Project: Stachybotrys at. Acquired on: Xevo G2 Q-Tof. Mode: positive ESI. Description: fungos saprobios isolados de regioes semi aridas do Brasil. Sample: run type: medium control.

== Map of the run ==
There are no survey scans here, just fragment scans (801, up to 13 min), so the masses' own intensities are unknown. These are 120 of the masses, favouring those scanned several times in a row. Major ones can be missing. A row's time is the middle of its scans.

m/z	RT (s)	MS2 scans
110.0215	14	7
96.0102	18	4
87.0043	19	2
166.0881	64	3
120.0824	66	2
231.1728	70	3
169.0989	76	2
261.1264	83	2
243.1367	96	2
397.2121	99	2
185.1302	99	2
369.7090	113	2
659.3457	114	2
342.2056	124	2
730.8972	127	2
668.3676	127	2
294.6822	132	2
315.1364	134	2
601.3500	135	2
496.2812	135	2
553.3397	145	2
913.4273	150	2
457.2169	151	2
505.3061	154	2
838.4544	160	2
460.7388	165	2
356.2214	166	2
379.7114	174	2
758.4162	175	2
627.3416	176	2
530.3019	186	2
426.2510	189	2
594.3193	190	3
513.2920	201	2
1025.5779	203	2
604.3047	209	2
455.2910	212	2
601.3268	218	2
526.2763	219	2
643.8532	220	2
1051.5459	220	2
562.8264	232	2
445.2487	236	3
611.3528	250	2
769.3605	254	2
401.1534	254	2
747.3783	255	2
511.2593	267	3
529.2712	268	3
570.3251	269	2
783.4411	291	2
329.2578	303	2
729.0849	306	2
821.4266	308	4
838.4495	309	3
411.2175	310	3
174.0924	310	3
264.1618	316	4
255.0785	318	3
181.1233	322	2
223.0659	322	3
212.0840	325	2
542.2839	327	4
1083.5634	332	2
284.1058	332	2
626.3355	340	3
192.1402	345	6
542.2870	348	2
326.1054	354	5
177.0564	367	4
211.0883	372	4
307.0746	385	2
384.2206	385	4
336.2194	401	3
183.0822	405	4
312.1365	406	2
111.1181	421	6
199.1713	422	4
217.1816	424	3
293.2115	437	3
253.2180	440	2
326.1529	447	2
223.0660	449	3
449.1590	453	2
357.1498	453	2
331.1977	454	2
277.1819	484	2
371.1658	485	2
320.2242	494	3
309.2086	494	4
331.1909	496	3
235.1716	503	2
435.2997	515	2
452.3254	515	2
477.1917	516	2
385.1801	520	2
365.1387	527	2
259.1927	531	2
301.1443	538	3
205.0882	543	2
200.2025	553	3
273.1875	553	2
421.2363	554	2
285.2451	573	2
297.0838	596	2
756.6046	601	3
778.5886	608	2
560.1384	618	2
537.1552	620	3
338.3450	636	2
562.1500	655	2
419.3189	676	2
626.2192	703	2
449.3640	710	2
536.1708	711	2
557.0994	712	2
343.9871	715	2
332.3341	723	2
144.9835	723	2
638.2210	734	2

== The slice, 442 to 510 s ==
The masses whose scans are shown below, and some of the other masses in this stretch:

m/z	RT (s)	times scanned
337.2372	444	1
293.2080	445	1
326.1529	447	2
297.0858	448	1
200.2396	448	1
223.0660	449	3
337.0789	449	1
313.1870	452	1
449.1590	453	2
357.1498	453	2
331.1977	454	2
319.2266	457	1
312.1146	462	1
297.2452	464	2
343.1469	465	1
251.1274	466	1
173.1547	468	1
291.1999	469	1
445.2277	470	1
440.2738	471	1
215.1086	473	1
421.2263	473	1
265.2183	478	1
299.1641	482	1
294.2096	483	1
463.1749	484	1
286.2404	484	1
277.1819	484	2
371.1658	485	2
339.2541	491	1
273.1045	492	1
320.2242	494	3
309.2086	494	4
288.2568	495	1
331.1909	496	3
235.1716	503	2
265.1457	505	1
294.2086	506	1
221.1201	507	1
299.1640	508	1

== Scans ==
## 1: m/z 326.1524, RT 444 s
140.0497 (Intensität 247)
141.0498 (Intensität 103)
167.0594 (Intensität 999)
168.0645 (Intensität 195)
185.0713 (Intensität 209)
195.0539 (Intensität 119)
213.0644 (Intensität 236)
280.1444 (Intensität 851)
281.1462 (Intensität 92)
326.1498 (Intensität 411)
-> Ion C18H20N3O3+, likely [M+H]+ of C18H19N3O3; structure open.
Ranked candidates for C18H19N3O3 [M+H]+:
- 12% CCC(C)C(NC(=O)c1cc2c(cn1)[nH]c1ccccc12)C(=O)O
- 9% CCC(C)C(NC(=O)c1nccc2c1[nH]c1ccccc12)C(=O)O (in silico)
- 5% CC(C)CC(NC(=O)c1cc2c(cn1)[nH]c1ccccc12)C(=O)O
- 74% something else
Annotated peaks:
- 140.0497 = C10H6N+
- 167.0594 = C11H7N2+
- 185.0713 = C11H9N2O+
- 195.0539 = C12H7N2O+
- 213.0644 = C12H9N2O2+
- 280.1444 = C17H18N3O+ (CH2O2 lost)
- 326.1498 = C18H20N3O3+ precursor

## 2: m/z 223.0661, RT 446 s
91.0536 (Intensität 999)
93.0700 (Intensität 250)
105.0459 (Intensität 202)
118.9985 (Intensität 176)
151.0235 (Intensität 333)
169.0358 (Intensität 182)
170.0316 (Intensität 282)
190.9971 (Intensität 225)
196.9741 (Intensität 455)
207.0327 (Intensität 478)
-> No annotation.

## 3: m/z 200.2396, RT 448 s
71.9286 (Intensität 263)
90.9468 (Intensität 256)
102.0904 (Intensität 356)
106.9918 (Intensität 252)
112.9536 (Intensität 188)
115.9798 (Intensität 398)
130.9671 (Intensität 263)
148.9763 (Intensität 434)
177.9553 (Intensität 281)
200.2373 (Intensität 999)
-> Ion formula probably C13H30N+. Much of the strong signal is not assigned to this ion.

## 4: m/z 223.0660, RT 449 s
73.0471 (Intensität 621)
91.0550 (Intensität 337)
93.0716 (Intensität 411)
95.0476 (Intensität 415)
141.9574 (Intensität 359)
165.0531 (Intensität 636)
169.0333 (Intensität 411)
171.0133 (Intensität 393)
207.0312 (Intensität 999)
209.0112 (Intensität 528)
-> Losses from the precursor: 3 H2O to 169.0333. Small ions: 91.0550 C7H7+.

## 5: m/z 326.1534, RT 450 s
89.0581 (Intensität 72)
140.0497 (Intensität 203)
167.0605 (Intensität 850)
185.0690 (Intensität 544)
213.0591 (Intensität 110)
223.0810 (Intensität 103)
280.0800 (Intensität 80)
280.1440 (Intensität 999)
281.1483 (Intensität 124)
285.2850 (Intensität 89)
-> Ion C18H20N3O3+, likely [M+H]+ of C18H19N3O3; structure open.
Annotated peaks:
- 140.0497 = C10H6N+
- 167.0605 = C11H7N2+
- 280.1440 = C17H18N3O+ (CH2O2 lost)

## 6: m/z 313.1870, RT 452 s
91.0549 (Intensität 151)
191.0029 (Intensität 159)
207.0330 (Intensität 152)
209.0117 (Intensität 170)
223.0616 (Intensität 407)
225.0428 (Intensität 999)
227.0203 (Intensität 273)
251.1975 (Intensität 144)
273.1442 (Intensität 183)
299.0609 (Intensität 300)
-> Small ions: 91.0549 C7H7+.

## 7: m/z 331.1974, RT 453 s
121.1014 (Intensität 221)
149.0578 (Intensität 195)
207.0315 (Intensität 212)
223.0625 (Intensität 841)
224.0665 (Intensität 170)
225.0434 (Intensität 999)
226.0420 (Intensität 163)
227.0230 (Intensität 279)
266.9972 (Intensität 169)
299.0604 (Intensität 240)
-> Small ions: 121.1014 C9H13+.

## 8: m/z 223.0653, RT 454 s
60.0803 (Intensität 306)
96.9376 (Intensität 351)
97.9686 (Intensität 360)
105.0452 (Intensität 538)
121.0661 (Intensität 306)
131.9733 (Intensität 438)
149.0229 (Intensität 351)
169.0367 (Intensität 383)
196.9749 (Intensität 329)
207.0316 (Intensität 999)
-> No annotation.

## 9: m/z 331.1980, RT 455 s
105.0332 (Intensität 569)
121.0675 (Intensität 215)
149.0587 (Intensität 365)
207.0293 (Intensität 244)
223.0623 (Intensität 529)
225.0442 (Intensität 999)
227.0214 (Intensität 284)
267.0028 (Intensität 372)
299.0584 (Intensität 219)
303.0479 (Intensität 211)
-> No confident match or formula.

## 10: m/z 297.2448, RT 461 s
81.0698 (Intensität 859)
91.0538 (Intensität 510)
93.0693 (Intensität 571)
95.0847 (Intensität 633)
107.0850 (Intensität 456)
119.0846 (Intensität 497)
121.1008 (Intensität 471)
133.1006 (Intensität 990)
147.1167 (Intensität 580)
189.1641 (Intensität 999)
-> Ion formula C18H33O3+; adduct and structure open.
Annotated peaks:
- 81.0698 = C6H9+
- 91.0538 = C7H7+
- 93.0693 = C7H9+
- 95.0847 = C7H11+
- 107.0850 = C8H11+
- 119.0846 = C9H11+
- 121.1008 = C9H13+
- 133.1006 = C10H13+
- 147.1167 = C11H15+

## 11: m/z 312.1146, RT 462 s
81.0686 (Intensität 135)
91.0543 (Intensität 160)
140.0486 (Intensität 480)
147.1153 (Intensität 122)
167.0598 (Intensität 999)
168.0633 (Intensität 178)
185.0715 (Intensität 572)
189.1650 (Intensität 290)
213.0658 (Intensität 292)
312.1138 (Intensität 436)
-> Ion C20H14N3O+, likely [M+H]+ of C20H13N3O; structure open. This scan alone may not settle the call.
Ranked candidates for C20H13N3O [M+H]+:
- 17% (1H-Indol-3-yl)(9H-pyrido[3,4-b]indol-1-yl)methanone, O=C(c1c[nH]c2ccccc12)c1nccc2c1[nH]c1ccccc12
- 83% something else
Annotated peaks:
- 91.0543 = C7H7+
- 140.0486 = C10H6N+
- 167.0598 = C11H7N2+
- 185.0715 = C11H9N2O+
- 312.1138 = C20H14N3O+ precursor

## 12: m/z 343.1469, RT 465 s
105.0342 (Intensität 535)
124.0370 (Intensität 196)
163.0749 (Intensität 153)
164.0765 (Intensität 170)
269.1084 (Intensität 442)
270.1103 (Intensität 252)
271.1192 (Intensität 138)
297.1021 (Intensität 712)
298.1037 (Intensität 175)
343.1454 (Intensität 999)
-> Ion formula probably C22H19N2O2+.
Annotated peaks:
- 105.0342 = C7H5O+
- 163.0749 = C10H11O2+
- 269.1084 = C19H13N2+ (C3H6O2 lost)
- 297.1021 = C20H13N2O+ (C2H6O lost)
- 343.1454 = C22H19N2O2+ precursor

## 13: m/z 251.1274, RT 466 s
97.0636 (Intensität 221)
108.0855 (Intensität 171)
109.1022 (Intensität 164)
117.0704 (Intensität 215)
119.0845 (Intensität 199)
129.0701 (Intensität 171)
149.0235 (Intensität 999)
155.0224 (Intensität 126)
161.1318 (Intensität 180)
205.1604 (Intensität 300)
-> Ion formula probably C12H20NaO4+. Much of the strong signal is not assigned to this ion.

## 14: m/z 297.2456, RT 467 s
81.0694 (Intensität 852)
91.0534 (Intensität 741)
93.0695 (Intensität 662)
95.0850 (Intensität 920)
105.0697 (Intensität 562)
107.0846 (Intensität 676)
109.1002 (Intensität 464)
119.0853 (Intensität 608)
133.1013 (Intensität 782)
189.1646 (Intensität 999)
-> Ion formula C18H33O3+; adduct and structure open.
Annotated peaks:
- 81.0694 = C6H9+
- 91.0534 = C7H7+
- 93.0695 = C7H9+
- 95.0850 = C7H11+
- 105.0697 = C8H9+
- 107.0846 = C8H11+
- 109.1002 = C8H13+
- 119.0853 = C9H11+
- 133.1013 = C10H13+

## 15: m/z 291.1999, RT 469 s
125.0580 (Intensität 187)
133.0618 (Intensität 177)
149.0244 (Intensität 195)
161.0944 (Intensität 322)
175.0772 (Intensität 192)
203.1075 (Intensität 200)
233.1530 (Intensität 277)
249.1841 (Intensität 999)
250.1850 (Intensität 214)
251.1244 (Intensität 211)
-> Ion formula probably C18H27O3+. This scan alone may not settle the call.

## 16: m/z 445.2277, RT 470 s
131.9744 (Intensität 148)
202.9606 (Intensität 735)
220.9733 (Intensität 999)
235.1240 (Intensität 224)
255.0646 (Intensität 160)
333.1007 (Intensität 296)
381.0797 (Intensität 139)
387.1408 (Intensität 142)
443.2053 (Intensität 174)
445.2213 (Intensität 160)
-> Tentatively Docusate, CCCCC(CC)COC(=O)CC(C(=O)OCC(CC)CCCC)S(=O)(=O)O (C20H38O7S, [M+Na]+).

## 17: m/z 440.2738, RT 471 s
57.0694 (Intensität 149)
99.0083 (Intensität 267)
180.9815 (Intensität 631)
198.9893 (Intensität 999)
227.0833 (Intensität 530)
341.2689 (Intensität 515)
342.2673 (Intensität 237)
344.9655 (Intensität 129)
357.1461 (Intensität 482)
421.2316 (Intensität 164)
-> Comes out with scan 16, and together they fit one molecule, C20H38O7S, as [M+Na]+ there and [M+NH4]+ here. From this scan alone: Small ions: 99.0083 C4H3O3+, 57.0694 C4H9+.

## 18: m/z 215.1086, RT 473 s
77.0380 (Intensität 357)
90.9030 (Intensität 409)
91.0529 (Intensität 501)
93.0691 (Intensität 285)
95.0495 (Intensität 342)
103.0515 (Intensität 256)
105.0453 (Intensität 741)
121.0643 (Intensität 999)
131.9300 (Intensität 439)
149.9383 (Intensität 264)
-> Small ions: 95.0495 C6H7O+.

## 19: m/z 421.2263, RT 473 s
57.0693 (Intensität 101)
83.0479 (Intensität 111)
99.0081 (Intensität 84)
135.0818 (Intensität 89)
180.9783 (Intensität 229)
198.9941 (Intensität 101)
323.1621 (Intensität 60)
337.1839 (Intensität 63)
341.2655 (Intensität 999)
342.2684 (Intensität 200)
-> Losses from the precursor: SO3 to 341.2655. Small ions: 99.0081 C4H3O3+, 57.0693 C4H9+.

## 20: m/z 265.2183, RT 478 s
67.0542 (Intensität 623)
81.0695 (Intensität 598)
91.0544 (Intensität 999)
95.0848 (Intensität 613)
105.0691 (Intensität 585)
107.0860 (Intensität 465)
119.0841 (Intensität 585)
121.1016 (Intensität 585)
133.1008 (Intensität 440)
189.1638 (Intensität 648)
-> Ion formula C17H29O2+; adduct and structure open.
Annotated peaks:
- 67.0542 = C5H7+
- 81.0695 = C6H9+
- 91.0544 = C7H7+
- 95.0848 = C7H11+
- 105.0691 = C8H9+
- 107.0860 = C8H11+
- 121.1016 = C9H13+
- 133.1008 = C10H13+
- 189.1638 = C14H21+ (C3H8O2 lost)

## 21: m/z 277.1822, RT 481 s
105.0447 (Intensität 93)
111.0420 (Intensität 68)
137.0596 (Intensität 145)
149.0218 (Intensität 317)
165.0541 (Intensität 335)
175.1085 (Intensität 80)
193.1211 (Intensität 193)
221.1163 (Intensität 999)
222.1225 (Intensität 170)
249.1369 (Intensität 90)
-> Ion C17H25O3+, likely [M+H]+ of C17H24O3; structure open.
Annotated peaks:
- 137.0596 = C8H9O2+
- 165.0541 = C9H9O3+
- 193.1211 = C12H17O2+ (C5H8O lost)
- 221.1163 = C13H17O3+ (C4H8 lost)

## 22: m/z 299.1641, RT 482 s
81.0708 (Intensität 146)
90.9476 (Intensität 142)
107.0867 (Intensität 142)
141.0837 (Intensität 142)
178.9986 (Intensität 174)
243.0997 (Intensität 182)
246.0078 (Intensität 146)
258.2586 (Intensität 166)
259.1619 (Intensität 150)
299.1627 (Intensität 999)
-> Comes out with scan 21, and the two masses fit one molecule, C17H24O3, as [M+H]+ there and [M+Na]+ here. The ion is then C17H24NaO3+.

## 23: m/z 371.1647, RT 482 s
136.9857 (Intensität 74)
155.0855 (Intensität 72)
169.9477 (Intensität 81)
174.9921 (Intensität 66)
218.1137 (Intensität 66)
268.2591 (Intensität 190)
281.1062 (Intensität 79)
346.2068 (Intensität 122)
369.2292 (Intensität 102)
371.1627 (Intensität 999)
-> Small ions: 155.0855 C12H11+.

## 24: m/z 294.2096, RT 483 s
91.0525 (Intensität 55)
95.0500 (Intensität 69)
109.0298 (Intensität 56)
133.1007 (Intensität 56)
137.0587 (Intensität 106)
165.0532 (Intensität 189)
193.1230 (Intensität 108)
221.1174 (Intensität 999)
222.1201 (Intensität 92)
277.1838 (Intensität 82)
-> Elutes with scan 21, and together they fit one molecule, C17H24O3, as [M+H]+ there and [M+NH4]+ here. That would make the ion C17H28NO3+.
Annotated peaks:
- 95.0500 = C6H7O+
- 133.1007 = C10H13+
- 137.0587 = C8H9O2+
- 193.1230 = C12H17O2+
- 221.1174 = C13H17O3+ (C4H11N lost)

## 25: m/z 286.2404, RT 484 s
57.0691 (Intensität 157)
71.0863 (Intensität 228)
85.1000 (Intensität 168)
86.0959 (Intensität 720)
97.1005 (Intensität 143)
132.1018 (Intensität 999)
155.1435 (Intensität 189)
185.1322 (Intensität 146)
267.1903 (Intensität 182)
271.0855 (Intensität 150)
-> [M+H]+ of C16H31NO3; a weak lead is Leu-C10:0, CCCCCCCCCC(=O)NC(CC(C)C)C(=O)O or something close to it.
Ranked candidates for C16H31NO3 [M+H]+:
- 32% Leu-C10:0, CCCCCCCCCC(=O)NC(CC(C)C)C(=O)O
- 4% 2-(decanoylamino)hexanoic acid, CCCCCCCCCC(=O)NC(CCCC)C(=O)O
- 64% something else
Annotated peaks:
- 57.0691 = C4H9+
- 71.0863 = C5H11+
- 85.1000 = C6H13+
- 86.0959 = C5H12N+
- 97.1005 = C7H13+
- 132.1018 = C6H14NO2+
- 155.1435 = C10H19O+

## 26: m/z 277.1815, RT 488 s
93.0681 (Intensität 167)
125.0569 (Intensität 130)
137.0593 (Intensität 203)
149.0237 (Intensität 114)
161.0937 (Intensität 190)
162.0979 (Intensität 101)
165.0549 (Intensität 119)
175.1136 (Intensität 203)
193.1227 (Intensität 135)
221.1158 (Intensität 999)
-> Ion formula probably C17H25O3+.
Annotated peaks:
- 137.0593 = C8H9O2+
- 149.0237 = C8H5O3+
- 165.0549 = C9H9O3+
- 193.1227 = C12H17O2+ (C5H8O lost)
- 221.1158 = C13H17O3+ (C4H8 lost)

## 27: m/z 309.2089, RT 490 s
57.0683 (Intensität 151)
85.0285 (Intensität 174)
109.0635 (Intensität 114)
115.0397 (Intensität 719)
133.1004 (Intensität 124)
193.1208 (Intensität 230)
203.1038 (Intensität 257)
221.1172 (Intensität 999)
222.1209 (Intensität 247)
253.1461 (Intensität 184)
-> Ion formula probably C18H29O4+.
Ranked candidates for C18H28O4 [M+H]+:
- 47% 5-O-Methylembelin, CCCCCCCCCCCC1=C(O)C(=O)C=C(OC)C1=O
- 53% something else
Annotated peaks:
- 85.0285 = C4H5O2+
- 115.0397 = C5H7O3+
- 133.1004 = C10H13+
- 193.1208 = C12H17O2+
- 221.1172 = C13H17O3+ (C5H12O lost)

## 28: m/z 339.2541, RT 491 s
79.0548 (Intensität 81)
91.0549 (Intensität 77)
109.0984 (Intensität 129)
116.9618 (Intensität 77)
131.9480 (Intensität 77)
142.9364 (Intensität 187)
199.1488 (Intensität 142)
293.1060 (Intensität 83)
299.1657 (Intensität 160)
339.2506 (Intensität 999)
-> Ion formula C18H36NaO4+; adduct and structure open. This ion alone may not settle the call.

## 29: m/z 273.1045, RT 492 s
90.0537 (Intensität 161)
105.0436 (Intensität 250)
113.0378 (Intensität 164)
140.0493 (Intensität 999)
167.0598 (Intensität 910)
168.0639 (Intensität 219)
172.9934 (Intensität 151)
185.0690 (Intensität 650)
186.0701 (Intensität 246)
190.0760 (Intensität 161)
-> Ion formula probably C18H13N2O+.

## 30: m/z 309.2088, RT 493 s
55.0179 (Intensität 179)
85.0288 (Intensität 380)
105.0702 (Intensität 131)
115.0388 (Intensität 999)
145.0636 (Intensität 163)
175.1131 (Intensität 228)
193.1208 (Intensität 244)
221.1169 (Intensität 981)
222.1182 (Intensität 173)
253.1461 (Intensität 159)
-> Ion C18H29O4+, likely [M+H]+ of C18H28O4; structure open.
Annotated peaks:
- 55.0179 = C3H3O+
- 85.0288 = C4H5O2+
- 105.0702 = C8H9+
- 115.0388 = C5H7O3+
- 145.0636 = C10H9O+
- 193.1208 = C12H17O2+
- 221.1169 = C13H17O3+ (C5H12O lost)

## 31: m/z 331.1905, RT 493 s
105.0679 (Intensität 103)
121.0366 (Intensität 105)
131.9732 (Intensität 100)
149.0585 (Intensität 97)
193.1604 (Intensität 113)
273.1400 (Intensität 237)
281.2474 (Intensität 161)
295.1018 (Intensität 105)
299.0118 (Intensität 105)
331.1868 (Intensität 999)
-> Appears at about the same time as scan 30, and the two masses fit one molecule, C18H28O4, as [M+H]+ there and [M+Na]+ here. So this ion is probably C18H28NaO4+.

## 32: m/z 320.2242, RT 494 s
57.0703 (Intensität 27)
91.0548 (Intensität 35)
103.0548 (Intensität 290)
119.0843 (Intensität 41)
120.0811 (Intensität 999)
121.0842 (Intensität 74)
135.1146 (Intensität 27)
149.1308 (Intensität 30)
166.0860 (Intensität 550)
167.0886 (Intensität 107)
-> [M+H]+ of C19H29NO3, probably Phe-C10:0, CCCCCCCCCC(=O)NC(Cc1ccccc1)C(=O)O. Likely class: Carboxylic acids and derivatives.
Ranked candidates for C19H29NO3 [M+H]+:
- 75% Phe-C10:0, CCCCCCCCCC(=O)NC(Cc1ccccc1)C(=O)O
- 25% something else
Annotated peaks:
- 103.0548 = C8H7+
- 119.0843 = C9H11+
- 120.0811 = C8H10N+ phenylalanine immonium
- 166.0860 = C9H12NO2+ (piece *NC(Cc1ccccc1)C(=O)O)

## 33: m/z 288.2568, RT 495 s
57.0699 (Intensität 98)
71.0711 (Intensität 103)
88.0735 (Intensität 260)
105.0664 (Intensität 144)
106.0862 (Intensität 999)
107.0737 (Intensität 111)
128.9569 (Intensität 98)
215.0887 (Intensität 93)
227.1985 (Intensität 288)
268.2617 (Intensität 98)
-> [M+H]+ of C16H33NO3; a weak lead is Lauryl diethanolamide, CCCCCCCCCCCC(=O)N(CCO)CCO or something close to it. Likely class: Fatty Acyls.
Annotated peaks:
- 57.0699 = C4H9+
- 106.0862 = C4H12NO2+
- 107.0737 = C7H9N+•

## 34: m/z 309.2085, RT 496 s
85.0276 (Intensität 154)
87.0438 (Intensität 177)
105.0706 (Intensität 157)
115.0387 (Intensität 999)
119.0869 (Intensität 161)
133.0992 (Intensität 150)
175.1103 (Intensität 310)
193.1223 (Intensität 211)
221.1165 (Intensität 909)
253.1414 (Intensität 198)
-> Ion C18H29O4+, likely [M+H]+ of C18H28O4; structure open.
Annotated peaks:
- 85.0276 = C4H5O2+
- 87.0438 = C4H7O2+
- 105.0706 = C8H9+
- 115.0387 = C5H7O3+
- 193.1223 = C12H17O2+
- 221.1165 = C13H17O3+ (C5H12O lost)

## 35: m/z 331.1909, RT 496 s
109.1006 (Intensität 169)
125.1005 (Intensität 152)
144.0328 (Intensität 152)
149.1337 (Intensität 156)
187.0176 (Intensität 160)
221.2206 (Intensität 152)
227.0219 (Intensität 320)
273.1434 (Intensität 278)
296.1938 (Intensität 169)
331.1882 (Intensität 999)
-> Comes out with scan 30, and together they fit one molecule, C18H28O4, as [M+H]+ there and [M+Na]+ here. So this ion is probably C18H28NaO4+.

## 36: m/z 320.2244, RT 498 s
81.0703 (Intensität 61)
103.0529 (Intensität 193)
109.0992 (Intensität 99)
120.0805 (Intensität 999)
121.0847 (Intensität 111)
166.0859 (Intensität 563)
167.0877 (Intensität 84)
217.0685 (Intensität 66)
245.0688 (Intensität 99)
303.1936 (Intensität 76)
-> [M+H]+ of C19H29NO3; probably Phe-C10:0, CCCCCCCCCC(=O)NC(Cc1ccccc1)C(=O)O or a near isomer. Likely class: Carboxylic acids and derivatives.
Ranked candidates for C19H29NO3 [M+H]+:
- 43% Phe-C10:0, CCCCCCCCCC(=O)NC(Cc1ccccc1)C(=O)O
- 15% 2-(3,7-dimethyloctanoylamino)-3-phenylpropanoic acid, CC(C)CCCC(C)CC(=O)NC(Cc1ccccc1)C(=O)O
- 42% something else
Annotated peaks:
- 81.0703 = C6H9+
- 120.0805 = C8H10N+
- 166.0859 = C9H12NO2+
- 303.1936 = C19H27O3+ (NH3 lost)

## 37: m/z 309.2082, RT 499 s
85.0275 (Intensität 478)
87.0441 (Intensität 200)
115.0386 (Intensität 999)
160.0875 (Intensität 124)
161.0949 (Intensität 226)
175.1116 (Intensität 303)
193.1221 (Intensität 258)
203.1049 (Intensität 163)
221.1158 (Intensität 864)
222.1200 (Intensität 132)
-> Ion C18H29O4+, likely [M+H]+ of C18H28O4; structure open.
Annotated peaks:
- 85.0275 = C4H5O2+
- 87.0441 = C4H7O2+
- 115.0386 = C5H7O3+
- 160.0875 = C11H12O+•
- 161.0949 = C11H13O+
- 175.1116 = C12H15O+
- 193.1221 = C12H17O2+
- 221.1158 = C13H17O3+ (C5H12O lost)

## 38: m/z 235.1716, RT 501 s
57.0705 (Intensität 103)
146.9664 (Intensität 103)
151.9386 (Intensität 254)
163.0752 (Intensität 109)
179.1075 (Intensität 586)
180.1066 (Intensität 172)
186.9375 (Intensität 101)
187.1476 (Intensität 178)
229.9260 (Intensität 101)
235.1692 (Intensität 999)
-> Ion C15H23O2+, likely [M+H]+ of C15H22O2; structure open.

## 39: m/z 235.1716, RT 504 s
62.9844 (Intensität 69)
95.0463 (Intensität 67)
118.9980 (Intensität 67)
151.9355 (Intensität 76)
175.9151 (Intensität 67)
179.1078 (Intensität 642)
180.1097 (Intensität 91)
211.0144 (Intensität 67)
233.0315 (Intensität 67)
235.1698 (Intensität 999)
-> Ion C15H23O2+, likely [M+H]+ of C15H22O2; structure open.

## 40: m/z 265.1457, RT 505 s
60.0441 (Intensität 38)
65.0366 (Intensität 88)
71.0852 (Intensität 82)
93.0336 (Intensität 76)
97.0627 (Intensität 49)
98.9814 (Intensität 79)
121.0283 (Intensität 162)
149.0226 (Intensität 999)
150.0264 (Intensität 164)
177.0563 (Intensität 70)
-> Ion C15H21O4+, likely [M+H]+ of C15H20O4; structure open. Likely class: Benzene and substituted derivatives.
Annotated peaks:
- 71.0852 = C5H11+
- 93.0336 = C6H5O+
- 121.0283 = C7H5O2+
- 149.0226 = C8H5O3+

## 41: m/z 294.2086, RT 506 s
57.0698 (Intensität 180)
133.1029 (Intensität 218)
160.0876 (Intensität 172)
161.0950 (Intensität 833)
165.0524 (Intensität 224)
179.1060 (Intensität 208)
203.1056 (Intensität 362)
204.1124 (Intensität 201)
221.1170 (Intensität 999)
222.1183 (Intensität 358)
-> Ion formula C17H28NO3+; adduct and structure open.
Annotated peaks:
- 57.0698 = C4H9+
- 160.0876 = C11H12O+•
- 161.0950 = C11H13O+
- 179.1060 = C11H15O2+
- 221.1170 = C13H17O3+ (C4H11N lost)

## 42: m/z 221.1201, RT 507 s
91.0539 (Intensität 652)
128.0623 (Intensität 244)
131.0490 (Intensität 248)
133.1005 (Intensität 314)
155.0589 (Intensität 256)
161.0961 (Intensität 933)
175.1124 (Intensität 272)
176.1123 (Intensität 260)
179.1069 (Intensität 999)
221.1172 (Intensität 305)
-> Ion C13H17O3+, likely [M+H]+ of C13H16O3; structure open.

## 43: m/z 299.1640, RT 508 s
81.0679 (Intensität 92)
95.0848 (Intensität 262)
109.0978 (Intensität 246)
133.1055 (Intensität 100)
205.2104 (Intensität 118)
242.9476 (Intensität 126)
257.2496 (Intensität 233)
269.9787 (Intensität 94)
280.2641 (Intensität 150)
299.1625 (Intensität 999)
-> Ion formula probably C17H24NaO3+. This scan alone may not settle the call.

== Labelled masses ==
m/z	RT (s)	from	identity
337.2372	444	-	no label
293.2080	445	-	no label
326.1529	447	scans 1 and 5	probably C18H19N3O3 [M+H]+
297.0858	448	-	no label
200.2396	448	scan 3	tentatively C13H30N+ (the spectrum may be mixed)
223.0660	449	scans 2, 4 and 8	no label
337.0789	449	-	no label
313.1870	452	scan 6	no label
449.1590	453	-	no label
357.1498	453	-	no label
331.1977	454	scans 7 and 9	no label
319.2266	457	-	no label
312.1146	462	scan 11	probably C20H13N3O [M+H]+
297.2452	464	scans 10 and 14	C18H33O3+
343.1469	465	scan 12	tentatively C22H19N2O2+
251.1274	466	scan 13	tentatively C12H20NaO4+ (the spectrum may be mixed)
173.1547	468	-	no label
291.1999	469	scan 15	tentatively C18H27O3+
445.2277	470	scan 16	tentatively Docusate, C20H38O7S [M+Na]+, usually a lab contaminant
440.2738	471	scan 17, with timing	probably [M+NH4]+ of the molecule that gives 445.2277 (tentatively Docusate), usually a lab contaminant
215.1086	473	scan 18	no label
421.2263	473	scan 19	no label
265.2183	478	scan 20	C17H29O2+
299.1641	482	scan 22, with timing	probably [M+Na]+ of the molecule that gives 277.1819 (C17H24O3)
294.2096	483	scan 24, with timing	probably [M+NH4]+ of the molecule that gives 277.1819 (C17H24O3)
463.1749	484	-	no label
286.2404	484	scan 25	tentatively Leu-C10:0 or an isomer, C16H31NO3 [M+H]+
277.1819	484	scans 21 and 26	probably C17H24O3 [M+H]+
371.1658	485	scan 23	no label
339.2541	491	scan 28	probably C18H36NaO4+
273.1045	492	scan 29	tentatively C18H13N2O+
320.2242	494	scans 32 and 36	likely Phe-C10:0, C19H29NO3 [M+H]+
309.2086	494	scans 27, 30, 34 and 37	probably C18H28O4 [M+H]+
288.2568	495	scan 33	tentatively Lauryl diethanolamide or an isomer, C16H33NO3 [M+H]+, usually a lab contaminant
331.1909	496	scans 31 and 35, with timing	probably [M+Na]+ of the molecule that gives 309.2086 (C18H28O4)
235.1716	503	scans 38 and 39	probably C15H22O2 [M+H]+
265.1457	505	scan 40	probably C15H20O4 [M+H]+
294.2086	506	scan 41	C17H28NO3+
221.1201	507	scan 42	probably C13H16O3 [M+H]+
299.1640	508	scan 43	tentatively C17H24NaO3+

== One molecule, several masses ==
- At 470 s, 2 masses probably come from one molecule, tentatively Docusate (C20H38O7S), usually a lab contaminant: 445.2277 [M+Na]+ and 440.2738 [M+NH4]+.
- At 484 s, 3 masses probably come from one molecule, C17H24O3: 277.1819 [M+H]+, 299.1641 [M+Na]+ and 294.2096 [M+NH4]+.
- At 494 s, 2 masses probably come from one molecule, C18H28O4: 309.2086 [M+H]+ and 331.1909 [M+Na]+.